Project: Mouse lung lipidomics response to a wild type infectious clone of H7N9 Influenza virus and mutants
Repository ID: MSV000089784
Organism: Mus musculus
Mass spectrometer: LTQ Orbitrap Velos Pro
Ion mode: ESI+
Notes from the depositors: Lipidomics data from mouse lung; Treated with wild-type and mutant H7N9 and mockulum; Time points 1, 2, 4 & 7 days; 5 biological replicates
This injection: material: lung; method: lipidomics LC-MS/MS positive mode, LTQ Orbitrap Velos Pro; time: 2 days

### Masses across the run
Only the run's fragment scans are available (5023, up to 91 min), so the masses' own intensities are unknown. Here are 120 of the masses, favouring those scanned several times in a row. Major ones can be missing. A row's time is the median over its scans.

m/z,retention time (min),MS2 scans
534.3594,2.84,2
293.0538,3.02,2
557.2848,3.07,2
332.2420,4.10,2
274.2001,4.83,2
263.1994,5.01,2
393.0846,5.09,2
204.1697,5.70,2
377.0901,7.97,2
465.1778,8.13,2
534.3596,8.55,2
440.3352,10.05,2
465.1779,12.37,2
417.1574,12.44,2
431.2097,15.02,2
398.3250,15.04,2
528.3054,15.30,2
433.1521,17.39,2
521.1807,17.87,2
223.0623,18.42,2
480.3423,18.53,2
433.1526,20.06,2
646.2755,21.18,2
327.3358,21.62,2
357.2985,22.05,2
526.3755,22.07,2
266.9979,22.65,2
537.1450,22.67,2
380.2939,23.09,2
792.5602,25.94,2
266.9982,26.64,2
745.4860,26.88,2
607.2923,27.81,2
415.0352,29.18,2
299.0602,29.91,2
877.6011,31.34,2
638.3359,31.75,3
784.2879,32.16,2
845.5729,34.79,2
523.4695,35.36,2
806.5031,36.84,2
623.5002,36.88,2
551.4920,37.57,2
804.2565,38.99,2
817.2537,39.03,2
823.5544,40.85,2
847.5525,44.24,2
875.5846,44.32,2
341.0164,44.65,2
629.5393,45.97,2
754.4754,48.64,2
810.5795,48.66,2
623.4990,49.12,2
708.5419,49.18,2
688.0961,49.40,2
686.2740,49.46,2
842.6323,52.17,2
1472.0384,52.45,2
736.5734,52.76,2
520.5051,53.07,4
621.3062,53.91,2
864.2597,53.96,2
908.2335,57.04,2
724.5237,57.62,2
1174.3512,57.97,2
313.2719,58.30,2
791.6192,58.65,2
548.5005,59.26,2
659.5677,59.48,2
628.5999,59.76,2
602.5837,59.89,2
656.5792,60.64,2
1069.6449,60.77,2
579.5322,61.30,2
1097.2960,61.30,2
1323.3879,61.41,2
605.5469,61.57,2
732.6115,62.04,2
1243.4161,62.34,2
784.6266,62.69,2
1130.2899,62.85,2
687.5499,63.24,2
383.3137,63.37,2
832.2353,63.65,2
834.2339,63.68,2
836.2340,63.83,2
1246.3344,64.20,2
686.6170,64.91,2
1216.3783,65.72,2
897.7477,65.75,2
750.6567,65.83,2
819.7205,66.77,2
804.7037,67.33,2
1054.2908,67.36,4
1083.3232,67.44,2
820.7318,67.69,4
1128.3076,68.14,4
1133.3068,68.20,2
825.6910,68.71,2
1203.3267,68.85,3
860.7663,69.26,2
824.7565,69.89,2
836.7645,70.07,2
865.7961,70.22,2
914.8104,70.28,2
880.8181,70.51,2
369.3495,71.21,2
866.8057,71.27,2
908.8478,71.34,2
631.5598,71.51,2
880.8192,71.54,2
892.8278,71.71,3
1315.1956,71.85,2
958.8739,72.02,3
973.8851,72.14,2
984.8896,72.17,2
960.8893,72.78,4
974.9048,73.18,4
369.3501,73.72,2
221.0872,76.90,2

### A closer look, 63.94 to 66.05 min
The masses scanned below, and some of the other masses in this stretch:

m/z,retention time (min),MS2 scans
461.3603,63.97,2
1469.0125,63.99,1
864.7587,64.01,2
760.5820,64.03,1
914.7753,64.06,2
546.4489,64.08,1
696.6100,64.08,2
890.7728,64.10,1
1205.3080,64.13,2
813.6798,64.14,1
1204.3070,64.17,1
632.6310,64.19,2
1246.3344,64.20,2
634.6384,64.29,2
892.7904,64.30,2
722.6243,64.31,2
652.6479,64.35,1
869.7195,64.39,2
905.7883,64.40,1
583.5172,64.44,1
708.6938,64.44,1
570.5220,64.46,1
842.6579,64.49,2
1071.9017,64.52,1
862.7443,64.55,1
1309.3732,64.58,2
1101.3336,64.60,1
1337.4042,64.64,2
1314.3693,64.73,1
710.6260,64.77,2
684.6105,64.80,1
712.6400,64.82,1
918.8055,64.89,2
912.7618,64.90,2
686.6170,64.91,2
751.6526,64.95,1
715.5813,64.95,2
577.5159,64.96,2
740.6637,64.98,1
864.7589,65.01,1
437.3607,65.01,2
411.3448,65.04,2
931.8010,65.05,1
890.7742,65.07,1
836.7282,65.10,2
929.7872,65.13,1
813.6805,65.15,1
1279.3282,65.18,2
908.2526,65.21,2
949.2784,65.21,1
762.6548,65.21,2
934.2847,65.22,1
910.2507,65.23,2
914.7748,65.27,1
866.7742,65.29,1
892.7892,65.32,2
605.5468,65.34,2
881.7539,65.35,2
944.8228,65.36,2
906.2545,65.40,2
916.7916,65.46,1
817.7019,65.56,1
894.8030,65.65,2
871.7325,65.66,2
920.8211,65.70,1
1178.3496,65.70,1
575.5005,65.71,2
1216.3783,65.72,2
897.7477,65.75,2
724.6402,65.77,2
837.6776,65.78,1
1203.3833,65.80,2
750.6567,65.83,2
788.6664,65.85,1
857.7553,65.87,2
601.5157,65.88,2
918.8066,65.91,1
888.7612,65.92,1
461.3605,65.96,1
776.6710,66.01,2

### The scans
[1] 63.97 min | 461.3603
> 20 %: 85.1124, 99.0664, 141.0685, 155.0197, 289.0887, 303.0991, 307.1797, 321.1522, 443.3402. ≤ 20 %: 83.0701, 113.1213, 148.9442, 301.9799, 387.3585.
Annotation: The ion is C29H49O4+. A better scan would help confirm this. Some main peaks are unassigned, so the spectrum may be mixed.

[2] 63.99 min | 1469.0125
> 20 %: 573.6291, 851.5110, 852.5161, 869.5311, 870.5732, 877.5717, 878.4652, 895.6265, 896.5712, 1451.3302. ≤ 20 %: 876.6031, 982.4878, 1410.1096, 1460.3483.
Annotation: Ion formula probably C81H148NO17P2+. Some main peaks are unassigned, so the spectrum may be mixed.

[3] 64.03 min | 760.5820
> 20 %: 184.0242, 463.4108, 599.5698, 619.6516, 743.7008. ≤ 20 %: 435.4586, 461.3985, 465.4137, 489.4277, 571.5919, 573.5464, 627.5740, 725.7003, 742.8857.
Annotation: Ion formula probably C42H83NO8P+.

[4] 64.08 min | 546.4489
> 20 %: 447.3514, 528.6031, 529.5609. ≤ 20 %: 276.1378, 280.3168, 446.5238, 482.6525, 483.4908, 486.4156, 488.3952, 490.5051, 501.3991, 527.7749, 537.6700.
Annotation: Ion formula probably C34H60NO4+.

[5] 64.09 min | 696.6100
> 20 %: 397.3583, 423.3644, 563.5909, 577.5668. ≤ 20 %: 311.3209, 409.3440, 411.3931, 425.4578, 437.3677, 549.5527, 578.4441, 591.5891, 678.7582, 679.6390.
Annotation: The ion is C42H82NO6+. A better scan would help confirm this.

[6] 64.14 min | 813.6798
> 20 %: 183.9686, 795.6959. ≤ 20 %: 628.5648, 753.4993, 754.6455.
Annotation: Ion formula probably C47H94N2O6P+. A better scan would help confirm this.

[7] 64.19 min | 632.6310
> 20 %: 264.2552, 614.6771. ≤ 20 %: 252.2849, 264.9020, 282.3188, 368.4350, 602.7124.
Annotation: The ion is C42H82NO2+. A better scan would help confirm this. Some main peaks are unassigned, so the spectrum may be mixed.

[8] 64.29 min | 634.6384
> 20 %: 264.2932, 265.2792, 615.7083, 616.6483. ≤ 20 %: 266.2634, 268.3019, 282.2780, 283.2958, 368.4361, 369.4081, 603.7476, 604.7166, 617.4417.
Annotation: Ion formula probably C42H82NO2+. The selected precursor is its M+2 isotope peak.

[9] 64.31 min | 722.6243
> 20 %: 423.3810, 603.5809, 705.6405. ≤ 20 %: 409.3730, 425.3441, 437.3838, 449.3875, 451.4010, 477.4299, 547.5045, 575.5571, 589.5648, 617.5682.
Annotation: Likely formula C44H80O6 ([M+NH4]+, ion C44H84NO6+). Likely class: Glycerolipids. A better scan would help confirm this.
Peak formulas, by exact mass: 423.3810 C27H51O3+; 547.5045 C36H67O3+

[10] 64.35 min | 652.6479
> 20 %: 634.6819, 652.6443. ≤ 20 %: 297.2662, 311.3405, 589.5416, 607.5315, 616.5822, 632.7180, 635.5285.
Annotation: Reads as inorganic or metal-containing ion.

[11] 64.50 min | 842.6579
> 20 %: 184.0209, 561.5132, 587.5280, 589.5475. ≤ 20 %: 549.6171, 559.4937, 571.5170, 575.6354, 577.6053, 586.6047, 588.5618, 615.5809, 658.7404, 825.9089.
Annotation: Likely formula C48H92NO8P ([M+H]+, ion C48H93NO8P+). Likely class: Glycerophospholipids. A better scan would help confirm this.
Peak formulas, by exact mass: 571.5170 C35H72O3P+; 615.5809 C38H80O3P+

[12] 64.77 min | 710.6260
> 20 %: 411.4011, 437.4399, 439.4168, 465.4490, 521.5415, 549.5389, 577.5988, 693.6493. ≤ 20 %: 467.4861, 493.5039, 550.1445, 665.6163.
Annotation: The ion is C43H84NO6+. A better scan would help confirm this.

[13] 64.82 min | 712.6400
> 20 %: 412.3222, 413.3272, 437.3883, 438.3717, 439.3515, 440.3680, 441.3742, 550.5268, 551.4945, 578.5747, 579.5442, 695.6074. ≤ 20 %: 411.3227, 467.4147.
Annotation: Ion formula probably C43H86NO6+.

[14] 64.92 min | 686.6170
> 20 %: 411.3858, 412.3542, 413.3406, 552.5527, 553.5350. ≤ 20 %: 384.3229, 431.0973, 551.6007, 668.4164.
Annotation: Ion formula probably C41H82NO6+.

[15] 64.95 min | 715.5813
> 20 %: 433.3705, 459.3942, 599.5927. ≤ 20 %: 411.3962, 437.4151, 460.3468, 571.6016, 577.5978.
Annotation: The ion is C43H80NaO6+. A better scan would help confirm this.

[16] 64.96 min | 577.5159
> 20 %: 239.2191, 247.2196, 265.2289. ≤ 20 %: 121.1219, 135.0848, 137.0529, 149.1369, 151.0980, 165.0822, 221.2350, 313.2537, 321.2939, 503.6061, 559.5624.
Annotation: The ion is C37H69O4+. A better scan would help confirm this. Some main peaks are unassigned, so the spectrum may be mixed.

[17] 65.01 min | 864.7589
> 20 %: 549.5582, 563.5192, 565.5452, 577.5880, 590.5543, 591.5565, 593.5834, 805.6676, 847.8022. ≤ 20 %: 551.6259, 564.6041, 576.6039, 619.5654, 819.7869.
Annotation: Ion formula probably C53H102NO7+. This ion alone may not settle the call.

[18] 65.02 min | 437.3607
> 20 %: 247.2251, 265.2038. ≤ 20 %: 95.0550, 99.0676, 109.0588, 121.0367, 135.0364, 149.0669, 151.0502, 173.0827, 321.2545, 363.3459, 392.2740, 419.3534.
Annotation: The ion is C27H49O4+. A better scan would help confirm this. Some main peaks are unassigned, so the spectrum may be mixed.

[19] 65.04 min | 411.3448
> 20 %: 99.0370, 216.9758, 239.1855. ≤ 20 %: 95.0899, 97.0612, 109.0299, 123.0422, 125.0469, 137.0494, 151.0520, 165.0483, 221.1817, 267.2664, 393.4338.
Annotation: The ion is C25H47O4+. A better scan would help confirm this. Some main peaks are unassigned, so the spectrum may be mixed.

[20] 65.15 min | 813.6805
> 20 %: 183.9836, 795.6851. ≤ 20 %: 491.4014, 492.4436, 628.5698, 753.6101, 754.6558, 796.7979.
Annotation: Ion formula probably C47H94N2O6P+. Some main peaks are unassigned, so the spectrum may be mixed.

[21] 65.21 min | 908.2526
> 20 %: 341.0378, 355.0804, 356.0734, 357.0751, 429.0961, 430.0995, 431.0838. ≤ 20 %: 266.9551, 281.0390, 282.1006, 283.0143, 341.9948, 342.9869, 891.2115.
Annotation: Reads as siloxane background ion. A better scan would help confirm this.

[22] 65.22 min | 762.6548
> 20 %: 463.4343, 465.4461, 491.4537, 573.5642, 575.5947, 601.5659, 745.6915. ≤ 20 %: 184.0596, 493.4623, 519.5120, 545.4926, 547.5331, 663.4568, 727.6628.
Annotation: The ion is C47H88NO6+. A better scan would help confirm this.

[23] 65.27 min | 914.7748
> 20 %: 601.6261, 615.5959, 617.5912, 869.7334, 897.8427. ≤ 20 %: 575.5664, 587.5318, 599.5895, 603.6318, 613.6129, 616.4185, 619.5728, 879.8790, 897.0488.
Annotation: The ion is C57H104NO7+. A better scan would help confirm this.

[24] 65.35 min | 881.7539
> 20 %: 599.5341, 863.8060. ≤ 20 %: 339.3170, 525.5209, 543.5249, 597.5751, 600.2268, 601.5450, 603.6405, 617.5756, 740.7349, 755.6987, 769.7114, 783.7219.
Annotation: Ion formula probably C57H101O6+.

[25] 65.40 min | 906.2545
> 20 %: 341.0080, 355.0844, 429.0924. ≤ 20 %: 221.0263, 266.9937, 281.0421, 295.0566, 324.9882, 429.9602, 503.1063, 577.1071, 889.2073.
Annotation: Reads as siloxane background ion. A better scan would help confirm this.

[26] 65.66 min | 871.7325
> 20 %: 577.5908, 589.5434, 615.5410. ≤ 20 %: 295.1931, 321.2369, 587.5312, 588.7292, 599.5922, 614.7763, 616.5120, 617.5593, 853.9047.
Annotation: Ion formula probably C53H100NaO7+. A better scan would help confirm this.

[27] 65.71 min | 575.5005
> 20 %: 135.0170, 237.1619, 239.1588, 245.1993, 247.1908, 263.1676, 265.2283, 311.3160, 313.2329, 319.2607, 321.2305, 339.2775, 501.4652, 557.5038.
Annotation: Ion formula probably C37H67O4+.

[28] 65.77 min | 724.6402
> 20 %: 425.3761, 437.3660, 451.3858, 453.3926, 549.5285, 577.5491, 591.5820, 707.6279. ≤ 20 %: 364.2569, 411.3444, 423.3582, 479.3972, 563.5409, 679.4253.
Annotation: The ion is C44H86NO6+. A better scan would help confirm this.

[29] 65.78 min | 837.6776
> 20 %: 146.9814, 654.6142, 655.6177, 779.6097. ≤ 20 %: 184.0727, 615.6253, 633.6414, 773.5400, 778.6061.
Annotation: The ion is C47H95N2NaO6P+.
Peak formulas, by exact mass: 146.9814 C2H5NaO4P+; 778.6061 C44H86NNaO6P+ loss of C3H9N

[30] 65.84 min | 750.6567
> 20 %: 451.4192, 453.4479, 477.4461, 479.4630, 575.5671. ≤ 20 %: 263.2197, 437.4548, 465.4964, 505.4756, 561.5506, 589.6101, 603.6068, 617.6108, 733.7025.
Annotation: The ion is C46H88NO6+. A better scan would help confirm this.

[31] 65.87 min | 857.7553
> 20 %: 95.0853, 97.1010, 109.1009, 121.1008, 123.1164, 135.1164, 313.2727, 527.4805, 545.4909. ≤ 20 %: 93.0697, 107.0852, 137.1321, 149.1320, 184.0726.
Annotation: Likely formula C55H100O6 ([M+H]+, ion C55H101O6+).
Peak formulas, by exact mass: 93.0697 C7H9+; 95.0853 C7H11+; 97.1010 C7H13+; 107.0852 C8H11+; 109.1009 C8H13+; 121.1008 C9H13+; 123.1164 C9H15+; 135.1164 C10H15+; 137.1321 C10H17+; 149.1320 C11H17+; 313.2727 C19H37O3+; 527.4805 C36H63O2+; 545.4909 C36H65O3+

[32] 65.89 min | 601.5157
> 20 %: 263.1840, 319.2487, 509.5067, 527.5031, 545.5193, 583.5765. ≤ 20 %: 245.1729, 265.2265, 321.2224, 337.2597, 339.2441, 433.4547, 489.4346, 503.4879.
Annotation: Ion formula probably C39H69O4+. A better scan would help confirm this. Some main peaks are unassigned, so the spectrum may be mixed.

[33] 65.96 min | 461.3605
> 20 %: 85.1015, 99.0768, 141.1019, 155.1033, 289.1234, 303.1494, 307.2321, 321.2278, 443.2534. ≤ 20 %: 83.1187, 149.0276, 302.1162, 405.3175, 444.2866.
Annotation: The ion is C29H49O4+. A better scan would help confirm this. Some main peaks are unassigned, so the spectrum may be mixed.

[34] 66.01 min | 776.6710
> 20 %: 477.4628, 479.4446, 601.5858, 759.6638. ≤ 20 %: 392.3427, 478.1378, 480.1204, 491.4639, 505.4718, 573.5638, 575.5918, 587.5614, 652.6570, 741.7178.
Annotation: The ion is C48H90NO6+. A better scan would help confirm this.

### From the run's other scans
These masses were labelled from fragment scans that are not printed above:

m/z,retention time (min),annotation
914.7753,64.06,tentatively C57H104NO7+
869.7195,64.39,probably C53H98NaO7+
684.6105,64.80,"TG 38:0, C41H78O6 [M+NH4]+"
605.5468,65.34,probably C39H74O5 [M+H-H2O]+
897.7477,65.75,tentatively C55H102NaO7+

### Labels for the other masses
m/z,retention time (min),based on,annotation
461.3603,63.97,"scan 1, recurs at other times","probably C29H49O4+ (the spectrum may be mixed) (perhaps background, or a peak's tail)"
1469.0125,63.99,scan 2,tentatively C81H148NO17P2+ (the spectrum may be mixed)
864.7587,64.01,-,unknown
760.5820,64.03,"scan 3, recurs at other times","tentatively C42H83NO8P+ (perhaps background, or a peak's tail)"
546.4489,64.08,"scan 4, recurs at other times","tentatively C34H60NO4+ (perhaps background, or a peak's tail)"
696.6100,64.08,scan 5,probably C42H82NO6+
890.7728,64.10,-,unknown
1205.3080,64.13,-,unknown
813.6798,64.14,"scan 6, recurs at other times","tentatively C47H94N2O6P+ (perhaps background, or a peak's tail)"
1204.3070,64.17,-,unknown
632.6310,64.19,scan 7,probably C42H82NO2+ (the spectrum may be mixed)
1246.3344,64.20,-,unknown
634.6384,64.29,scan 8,perhaps an isotope peak of C42H82NO2+
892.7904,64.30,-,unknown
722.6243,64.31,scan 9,probably C44H80O6 [M+NH4]+
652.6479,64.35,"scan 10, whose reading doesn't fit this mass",unknown
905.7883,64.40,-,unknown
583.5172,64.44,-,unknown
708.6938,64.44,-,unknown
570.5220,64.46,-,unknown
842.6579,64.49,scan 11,probably C48H92NO8P [M+H]+
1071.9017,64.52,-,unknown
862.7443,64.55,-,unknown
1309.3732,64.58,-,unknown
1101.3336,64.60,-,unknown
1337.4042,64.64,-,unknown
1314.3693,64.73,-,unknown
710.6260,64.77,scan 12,probably C43H84NO6+
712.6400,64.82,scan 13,tentatively C43H86NO6+
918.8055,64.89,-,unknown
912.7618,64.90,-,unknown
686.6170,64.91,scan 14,perhaps an isotope peak of C41H82NO6+
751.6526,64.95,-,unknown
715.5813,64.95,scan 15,probably C43H80NaO6+
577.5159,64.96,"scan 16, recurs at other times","probably C37H69O4+ (the spectrum may be mixed) (perhaps background, or a peak's tail)"
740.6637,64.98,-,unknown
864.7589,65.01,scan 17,tentatively C53H102NO7+
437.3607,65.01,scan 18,probably C27H49O4+ (the spectrum may be mixed)
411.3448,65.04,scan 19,probably C25H47O4+ (the spectrum may be mixed)
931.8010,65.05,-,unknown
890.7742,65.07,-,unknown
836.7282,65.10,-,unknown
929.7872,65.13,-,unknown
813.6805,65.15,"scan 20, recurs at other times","tentatively C47H94N2O6P+ (the spectrum may be mixed) (perhaps background, or a peak's tail)"
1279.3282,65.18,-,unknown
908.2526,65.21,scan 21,probably a siloxane background ion
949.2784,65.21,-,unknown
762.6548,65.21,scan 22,probably C47H88NO6+
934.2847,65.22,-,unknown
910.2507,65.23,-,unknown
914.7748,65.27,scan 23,probably C57H104NO7+
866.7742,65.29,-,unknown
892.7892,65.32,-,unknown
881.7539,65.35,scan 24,tentatively C57H101O6+
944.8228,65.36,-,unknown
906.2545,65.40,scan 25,probably a siloxane background ion
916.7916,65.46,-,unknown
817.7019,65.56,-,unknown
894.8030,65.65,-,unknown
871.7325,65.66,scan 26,tentatively C53H100NaO7+
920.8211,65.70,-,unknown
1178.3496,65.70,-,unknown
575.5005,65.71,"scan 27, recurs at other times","tentatively C37H67O4+ (perhaps background, or a peak's tail)"
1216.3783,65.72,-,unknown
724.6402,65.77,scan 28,probably C44H86NO6+
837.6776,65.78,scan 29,C47H95N2NaO6P+
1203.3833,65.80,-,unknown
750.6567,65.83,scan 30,probably C46H88NO6+
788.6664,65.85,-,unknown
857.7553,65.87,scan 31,probably C55H100O6 [M+H]+
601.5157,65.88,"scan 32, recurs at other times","tentatively C39H69O4+ (the spectrum may be mixed) (perhaps background, or a peak's tail)"
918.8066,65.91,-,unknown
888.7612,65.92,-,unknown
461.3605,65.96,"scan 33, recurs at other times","probably C29H49O4+ (the spectrum may be mixed) (perhaps background, or a peak's tail)"
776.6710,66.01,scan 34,probably C48H90NO6+